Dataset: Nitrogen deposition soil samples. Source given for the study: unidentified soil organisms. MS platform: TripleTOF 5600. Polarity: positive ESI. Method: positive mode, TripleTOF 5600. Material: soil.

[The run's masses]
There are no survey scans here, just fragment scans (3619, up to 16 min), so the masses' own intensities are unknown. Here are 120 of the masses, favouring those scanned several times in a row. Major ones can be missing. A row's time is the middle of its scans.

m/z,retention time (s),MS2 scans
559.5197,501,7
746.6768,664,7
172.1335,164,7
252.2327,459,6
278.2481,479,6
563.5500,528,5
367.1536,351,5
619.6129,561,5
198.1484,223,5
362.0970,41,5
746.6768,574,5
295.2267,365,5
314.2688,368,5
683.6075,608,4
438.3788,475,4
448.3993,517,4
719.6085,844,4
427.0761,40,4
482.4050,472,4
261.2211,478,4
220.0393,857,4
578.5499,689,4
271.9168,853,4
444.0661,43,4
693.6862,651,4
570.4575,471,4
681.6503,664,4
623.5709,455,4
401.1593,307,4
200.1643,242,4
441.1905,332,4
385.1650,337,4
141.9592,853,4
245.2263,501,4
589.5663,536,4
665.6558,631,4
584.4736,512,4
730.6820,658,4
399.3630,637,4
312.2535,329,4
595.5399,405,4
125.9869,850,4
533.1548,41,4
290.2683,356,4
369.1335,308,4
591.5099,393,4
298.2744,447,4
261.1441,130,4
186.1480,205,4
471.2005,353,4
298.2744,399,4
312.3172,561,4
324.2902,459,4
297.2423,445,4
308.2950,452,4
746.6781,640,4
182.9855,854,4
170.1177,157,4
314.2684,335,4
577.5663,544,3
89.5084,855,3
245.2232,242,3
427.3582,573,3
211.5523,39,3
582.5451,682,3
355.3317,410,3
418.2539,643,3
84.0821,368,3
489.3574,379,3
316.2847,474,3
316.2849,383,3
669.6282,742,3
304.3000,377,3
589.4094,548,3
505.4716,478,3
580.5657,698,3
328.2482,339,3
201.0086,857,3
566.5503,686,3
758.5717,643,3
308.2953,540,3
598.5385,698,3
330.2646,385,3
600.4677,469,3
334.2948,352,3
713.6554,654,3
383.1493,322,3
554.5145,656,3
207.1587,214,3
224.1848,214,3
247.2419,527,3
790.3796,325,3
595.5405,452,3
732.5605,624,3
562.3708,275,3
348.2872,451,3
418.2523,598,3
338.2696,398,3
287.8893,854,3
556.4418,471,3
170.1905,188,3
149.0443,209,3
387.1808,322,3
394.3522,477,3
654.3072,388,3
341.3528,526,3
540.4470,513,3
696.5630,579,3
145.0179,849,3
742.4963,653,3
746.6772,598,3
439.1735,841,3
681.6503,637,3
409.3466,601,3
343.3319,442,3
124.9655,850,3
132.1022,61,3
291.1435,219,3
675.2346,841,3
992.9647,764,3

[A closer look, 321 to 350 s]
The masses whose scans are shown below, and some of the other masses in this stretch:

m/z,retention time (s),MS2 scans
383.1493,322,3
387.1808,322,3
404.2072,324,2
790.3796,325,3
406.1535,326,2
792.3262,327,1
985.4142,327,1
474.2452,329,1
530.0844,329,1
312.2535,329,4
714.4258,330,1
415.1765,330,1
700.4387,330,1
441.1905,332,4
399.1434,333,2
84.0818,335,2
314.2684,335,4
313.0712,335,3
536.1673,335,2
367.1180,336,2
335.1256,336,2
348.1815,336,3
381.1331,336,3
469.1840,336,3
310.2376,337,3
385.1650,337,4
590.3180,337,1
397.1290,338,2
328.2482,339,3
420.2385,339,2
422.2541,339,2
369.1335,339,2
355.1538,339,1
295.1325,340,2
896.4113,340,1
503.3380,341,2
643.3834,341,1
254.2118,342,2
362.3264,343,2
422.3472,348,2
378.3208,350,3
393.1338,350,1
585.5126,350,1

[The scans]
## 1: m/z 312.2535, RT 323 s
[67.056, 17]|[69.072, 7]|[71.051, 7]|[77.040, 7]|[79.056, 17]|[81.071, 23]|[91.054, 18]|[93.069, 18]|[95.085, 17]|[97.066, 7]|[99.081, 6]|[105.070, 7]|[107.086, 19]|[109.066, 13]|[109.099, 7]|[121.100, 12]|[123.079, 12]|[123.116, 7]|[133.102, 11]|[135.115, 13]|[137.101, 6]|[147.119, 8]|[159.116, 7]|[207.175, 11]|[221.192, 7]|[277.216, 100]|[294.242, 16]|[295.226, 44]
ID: Composition C18H34NO3+; not identified further.
Fragment ions: m/z 295.226 C18H31O3+; m/z 294.242 C18H32NO2+; m/z 277.216 C18H29O2+; m/z 221.192 C15H25O+; m/z 207.175 C14H23O+; m/z 133.102 C10H13+; m/z 109.066 C7H9O+; m/z 107.086 C8H11+; m/z 105.070 C8H9+; m/z 99.081 C6H11O+; m/z 95.085 C7H11+; m/z 93.069 C7H9+; m/z 91.054 C7H7+

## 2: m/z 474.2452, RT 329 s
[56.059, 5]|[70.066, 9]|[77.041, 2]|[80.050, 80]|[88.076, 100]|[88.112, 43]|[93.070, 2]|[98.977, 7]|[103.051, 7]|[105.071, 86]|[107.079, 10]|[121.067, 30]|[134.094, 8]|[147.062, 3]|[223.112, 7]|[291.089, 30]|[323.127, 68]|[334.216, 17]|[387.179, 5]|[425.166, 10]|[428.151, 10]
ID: By mass alone: 105.071 C8H9+, 88.112 C5H14N+, 88.076 C4H10NO+, 80.050 C5H6N+, 70.066 C4H8N+. No formula scored well. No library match.

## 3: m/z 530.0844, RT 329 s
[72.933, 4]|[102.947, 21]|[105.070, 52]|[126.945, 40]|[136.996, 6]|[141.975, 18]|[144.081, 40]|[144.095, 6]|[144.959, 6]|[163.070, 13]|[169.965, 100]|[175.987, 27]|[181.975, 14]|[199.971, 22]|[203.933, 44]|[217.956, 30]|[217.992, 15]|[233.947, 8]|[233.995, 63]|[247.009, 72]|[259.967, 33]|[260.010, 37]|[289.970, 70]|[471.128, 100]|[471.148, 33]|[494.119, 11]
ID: By mass alone: 144.081 C10H10N+, 105.070 C8H9+. No formula scored well. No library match.

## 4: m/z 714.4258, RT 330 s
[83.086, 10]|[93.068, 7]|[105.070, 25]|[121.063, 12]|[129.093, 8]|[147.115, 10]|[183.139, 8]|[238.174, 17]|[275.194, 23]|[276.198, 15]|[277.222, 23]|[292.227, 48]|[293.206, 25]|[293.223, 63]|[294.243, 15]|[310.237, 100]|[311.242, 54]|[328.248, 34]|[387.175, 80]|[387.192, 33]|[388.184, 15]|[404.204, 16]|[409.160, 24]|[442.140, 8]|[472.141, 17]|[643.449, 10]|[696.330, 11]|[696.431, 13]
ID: By mass alone: 105.070 C8H9+, 83.086 C6H11+. No formula scored well. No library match.

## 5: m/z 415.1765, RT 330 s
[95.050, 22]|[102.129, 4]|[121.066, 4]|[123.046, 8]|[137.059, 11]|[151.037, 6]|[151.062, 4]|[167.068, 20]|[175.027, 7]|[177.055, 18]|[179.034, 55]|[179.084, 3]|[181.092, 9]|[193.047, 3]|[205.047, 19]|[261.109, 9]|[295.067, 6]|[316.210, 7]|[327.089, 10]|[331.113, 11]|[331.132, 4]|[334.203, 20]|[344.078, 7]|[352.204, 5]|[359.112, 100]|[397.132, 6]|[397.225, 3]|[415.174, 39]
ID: Ion formula probably C23H27O7+.
Fragment ions: m/z 415.174 precursor; m/z 359.112 C19H19O7+; m/z 331.132 C22H19O3+; m/z 327.089 C18H15O6+; m/z 179.034 C9H7O4+; m/z 177.055 C10H9O3+; m/z 137.059 C8H9O2+; m/z 95.050 C6H7O+

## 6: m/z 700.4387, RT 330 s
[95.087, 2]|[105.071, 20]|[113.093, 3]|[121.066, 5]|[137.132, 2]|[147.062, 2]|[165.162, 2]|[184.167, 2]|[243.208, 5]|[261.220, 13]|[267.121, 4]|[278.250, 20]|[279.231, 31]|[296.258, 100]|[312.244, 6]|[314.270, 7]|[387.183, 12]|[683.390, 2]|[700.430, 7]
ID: By mass alone: 121.066 C8H9O+, 105.071 C8H9+. Tentative formulas, best first: C38H63NNaO9+, score 0.10. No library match.

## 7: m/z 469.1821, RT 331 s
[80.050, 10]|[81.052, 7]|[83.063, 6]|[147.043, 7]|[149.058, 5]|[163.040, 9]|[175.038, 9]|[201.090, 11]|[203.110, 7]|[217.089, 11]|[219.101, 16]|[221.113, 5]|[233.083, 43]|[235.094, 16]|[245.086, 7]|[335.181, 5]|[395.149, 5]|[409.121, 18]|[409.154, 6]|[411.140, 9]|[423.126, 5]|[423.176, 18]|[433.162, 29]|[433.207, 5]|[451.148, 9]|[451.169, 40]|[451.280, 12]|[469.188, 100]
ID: Neutral losses: HCl to 433.207, 2 H2O to 433.162, CH2O2 to 423.176. By mass alone: 80.050 C5H6N+. No formula scored well. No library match.

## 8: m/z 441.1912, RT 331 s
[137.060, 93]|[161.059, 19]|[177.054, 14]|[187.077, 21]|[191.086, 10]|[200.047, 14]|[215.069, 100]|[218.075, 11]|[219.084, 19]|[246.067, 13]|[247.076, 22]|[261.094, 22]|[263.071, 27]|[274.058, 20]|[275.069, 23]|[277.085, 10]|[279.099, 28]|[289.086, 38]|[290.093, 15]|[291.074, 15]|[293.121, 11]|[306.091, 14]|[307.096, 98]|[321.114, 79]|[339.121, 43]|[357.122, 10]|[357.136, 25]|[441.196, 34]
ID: Likely formula C25H28O7 ([M+H]+, ion C25H29O7+). This scan alone may not settle the call.
Fragment ions: m/z 441.196 precursor; m/z 357.136 C20H21O6+; m/z 321.114 C20H17O4+; m/z 307.096 C19H15O4+; m/z 306.091 C19H14O4+•; m/z 290.093 C19H14O3+•; m/z 277.085 C18H13O3+; m/z 263.071 C17H11O3+; m/z 247.076 C17H11O2+; m/z 246.067 C17H10O2+•; m/z 200.047 C12H8O3+•; m/z 191.086 C15H11+; m/z 187.077 C12H11O2+; m/z 161.059 C10H9O2+; m/z 137.060 C8H9O2+
Candidates for C25H28O7 [M+H]+, with the chance of each: COc1cc(C2Oc3c(OC)cc(C=CC=O)cc3C2COC(=O)CC(C)C)ccc1O 0.34; other 0.66

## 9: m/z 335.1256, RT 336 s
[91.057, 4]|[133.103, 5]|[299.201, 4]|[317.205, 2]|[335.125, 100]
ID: Composition C19H20NaO4+; not identified further. Another ion of the same compound would help confirm this.

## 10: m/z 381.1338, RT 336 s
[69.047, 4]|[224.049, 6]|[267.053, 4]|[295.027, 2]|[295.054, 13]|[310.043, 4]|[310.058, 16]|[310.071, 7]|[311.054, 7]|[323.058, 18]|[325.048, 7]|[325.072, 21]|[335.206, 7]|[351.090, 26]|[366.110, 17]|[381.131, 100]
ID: Ion formula probably C22H21O6+.

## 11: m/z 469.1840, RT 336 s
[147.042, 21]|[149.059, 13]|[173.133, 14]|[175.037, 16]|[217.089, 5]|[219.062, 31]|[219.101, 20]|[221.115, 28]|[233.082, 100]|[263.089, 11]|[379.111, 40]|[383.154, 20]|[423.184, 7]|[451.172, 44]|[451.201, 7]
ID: Neutral losses: H2O to 451.172. By mass alone: 173.133 C13H17+. No formula scored well. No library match.

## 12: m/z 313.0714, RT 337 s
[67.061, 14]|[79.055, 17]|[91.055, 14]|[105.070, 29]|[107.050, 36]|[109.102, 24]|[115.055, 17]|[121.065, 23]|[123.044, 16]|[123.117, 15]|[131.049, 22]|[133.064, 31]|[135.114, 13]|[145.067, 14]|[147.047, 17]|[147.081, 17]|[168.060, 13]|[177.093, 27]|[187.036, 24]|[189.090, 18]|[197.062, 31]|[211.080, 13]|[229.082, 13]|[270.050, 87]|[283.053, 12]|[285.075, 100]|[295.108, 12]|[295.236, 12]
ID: Likely formula C17H12O6 ([M+H]+, ion C17H13O6+).

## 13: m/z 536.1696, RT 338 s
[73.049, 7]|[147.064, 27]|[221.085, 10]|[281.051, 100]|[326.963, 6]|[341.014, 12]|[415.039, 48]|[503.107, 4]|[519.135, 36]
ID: Likely siloxane background ion.

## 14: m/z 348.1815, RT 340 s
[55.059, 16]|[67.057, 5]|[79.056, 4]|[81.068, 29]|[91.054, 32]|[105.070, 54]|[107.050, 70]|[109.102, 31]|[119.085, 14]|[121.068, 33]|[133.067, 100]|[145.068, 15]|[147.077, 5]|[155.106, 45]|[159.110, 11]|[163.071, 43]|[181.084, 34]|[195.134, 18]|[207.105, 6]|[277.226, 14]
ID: Composition C19H26NO5+; not identified further. This scan alone may not settle the call. Much of the strong signal is not assigned to this ion.

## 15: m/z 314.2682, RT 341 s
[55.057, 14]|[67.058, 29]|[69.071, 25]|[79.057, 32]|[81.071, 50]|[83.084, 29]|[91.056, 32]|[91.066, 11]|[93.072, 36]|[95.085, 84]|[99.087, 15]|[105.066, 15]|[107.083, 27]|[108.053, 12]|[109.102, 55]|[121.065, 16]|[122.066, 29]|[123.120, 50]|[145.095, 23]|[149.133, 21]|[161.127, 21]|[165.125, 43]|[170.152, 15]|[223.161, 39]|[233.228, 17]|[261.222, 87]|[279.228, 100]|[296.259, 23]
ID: Composition C18H36NO3+; not identified further.

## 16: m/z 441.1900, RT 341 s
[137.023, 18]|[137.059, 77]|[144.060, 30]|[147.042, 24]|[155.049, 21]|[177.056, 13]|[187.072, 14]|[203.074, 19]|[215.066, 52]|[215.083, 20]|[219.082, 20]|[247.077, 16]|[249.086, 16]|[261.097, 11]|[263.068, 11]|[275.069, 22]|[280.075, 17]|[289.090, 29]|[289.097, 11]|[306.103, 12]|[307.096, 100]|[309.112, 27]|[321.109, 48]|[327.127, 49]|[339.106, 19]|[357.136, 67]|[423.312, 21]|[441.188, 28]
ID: Likely formula C25H28O7 ([M+H]+, ion C25H29O7+). This scan alone may not settle the call.
Fragment ions: m/z 441.188 precursor; m/z 357.136 C20H21O6+; m/z 309.112 C19H17O4+; m/z 307.096 C19H15O4+; m/z 306.103 C23H14O+•; m/z 280.075 C17H12O4+•; m/z 261.097 C11H17O7+; m/z 247.077 C17H11O2+; m/z 219.082 C16H11O+; m/z 177.056 C10H9O3+; m/z 155.049 C11H7O+; m/z 137.059 C8H9O2+; m/z 137.023 C7H5O3+
Candidates for C25H28O7 [M+H]+, with the chance of each: COc1cc(C2Oc3c(OC)cc(C=CC=O)cc3C2COC(=O)CC(C)C)ccc1O 0.31; other 0.69

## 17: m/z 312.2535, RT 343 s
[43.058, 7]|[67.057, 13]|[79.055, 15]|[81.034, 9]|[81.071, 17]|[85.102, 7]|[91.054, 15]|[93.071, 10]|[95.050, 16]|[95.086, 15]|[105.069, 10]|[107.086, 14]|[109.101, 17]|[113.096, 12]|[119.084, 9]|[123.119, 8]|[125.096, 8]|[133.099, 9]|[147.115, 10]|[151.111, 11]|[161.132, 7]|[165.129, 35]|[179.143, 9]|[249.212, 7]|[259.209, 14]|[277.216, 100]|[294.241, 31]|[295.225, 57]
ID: Likely formula C18H30O3 ([M+NH4]+, ion C18H34NO3+).
Fragment ions: m/z 277.216 C18H29O2+; m/z 179.143 C12H19O+; m/z 165.129 C11H17O+; m/z 161.132 C12H17+; m/z 151.111 C10H15O+; m/z 125.096 C8H13O+; m/z 113.096 C7H13O+; m/z 109.101 C8H13+; m/z 107.086 C8H11+; m/z 95.086 C7H11+; m/z 95.050 C6H7O+; m/z 93.071 C7H9+; m/z 91.054 C7H7+; m/z 85.102 C6H13+; m/z 81.071 C6H9+; m/z 81.034 C5H5O+; m/z 79.055 C6H7+
Candidates for C18H30O3 [M+NH4]+, with the chance of each: 8-(5-hexylfuran-2-yl)octanoic acid, CCCCCCc1ccc(CCCCCCCC(=O)O)o1 0.42; 5-pentyl-2-furannonanoic acid, CCCCCc1ccc(CCCCCCCCC(=O)O)o1 0.04; other 0.54

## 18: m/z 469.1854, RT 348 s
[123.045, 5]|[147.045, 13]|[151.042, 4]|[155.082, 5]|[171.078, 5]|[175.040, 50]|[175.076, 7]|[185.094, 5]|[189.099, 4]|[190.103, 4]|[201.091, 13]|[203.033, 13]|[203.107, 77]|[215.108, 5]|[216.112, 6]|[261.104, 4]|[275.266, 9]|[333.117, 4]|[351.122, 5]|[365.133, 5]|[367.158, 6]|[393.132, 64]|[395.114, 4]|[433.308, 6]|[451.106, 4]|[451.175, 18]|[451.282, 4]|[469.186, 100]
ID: Ion formula probably C26H29O8+.
Fragment ions: m/z 469.186 precursor; m/z 451.175 C26H27O7+; m/z 395.114 C22H19O7+; m/z 393.132 C23H21O6+; m/z 351.122 C21H19O5+; m/z 215.108 C14H15O2+; m/z 203.107 C13H15O2+; m/z 203.033 C11H7O4+; m/z 201.091 C13H13O2+; m/z 175.076 C11H11O2+; m/z 175.040 C10H7O3+; m/z 147.045 C9H7O2+; m/z 123.045 C7H7O2+

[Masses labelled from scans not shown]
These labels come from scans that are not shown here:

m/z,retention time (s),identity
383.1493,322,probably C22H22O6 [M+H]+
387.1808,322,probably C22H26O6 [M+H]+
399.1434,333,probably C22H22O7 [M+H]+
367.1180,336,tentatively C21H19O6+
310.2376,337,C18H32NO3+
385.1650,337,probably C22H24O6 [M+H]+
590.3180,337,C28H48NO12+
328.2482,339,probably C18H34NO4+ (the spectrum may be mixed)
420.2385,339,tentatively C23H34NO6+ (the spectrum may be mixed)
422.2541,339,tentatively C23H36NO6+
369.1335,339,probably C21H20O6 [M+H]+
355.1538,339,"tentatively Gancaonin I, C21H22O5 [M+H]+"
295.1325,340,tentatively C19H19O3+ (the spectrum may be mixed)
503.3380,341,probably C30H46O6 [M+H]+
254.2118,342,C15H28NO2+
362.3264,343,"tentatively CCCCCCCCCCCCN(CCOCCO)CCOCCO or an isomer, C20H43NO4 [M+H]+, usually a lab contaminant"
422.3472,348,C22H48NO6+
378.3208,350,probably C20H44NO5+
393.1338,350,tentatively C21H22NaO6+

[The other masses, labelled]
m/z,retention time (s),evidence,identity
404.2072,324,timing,probably [M+NH4]+ of the molecule that gives 387.1808 (C22H26O6)
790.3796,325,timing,probably [2M+NH4]+ of the molecule that gives 387.1808 (C22H26O6)
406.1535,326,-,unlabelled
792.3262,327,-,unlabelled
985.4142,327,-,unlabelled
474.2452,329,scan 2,unlabelled
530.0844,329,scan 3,unlabelled
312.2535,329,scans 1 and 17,probably C18H30O3 [M+NH4]+
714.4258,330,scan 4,unlabelled
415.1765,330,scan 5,tentatively C23H27O7+
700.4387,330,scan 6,unlabelled
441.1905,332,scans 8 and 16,probably C25H28O7 [M+H]+
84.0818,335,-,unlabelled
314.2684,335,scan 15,probably C18H36NO3+
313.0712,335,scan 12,probably C17H12O6 [M+H]+
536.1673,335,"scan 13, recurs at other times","probably a siloxane background ion (perhaps background, or a peak's tail)"
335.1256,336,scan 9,probably C19H20NaO4+
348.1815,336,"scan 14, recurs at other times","probably C19H26NO5+ (the spectrum may be mixed) (perhaps background, or a peak's tail)"
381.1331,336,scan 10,tentatively C22H21O6+
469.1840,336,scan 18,tentatively C26H29O8+
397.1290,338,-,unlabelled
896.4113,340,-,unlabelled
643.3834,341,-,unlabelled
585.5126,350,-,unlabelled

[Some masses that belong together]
- At 322 s, 3 masses probably come from one molecule, C22H26O6: 387.1808 [M+H]+, 404.2072 [M+NH4]+ and 790.3796 [2M+NH4]+.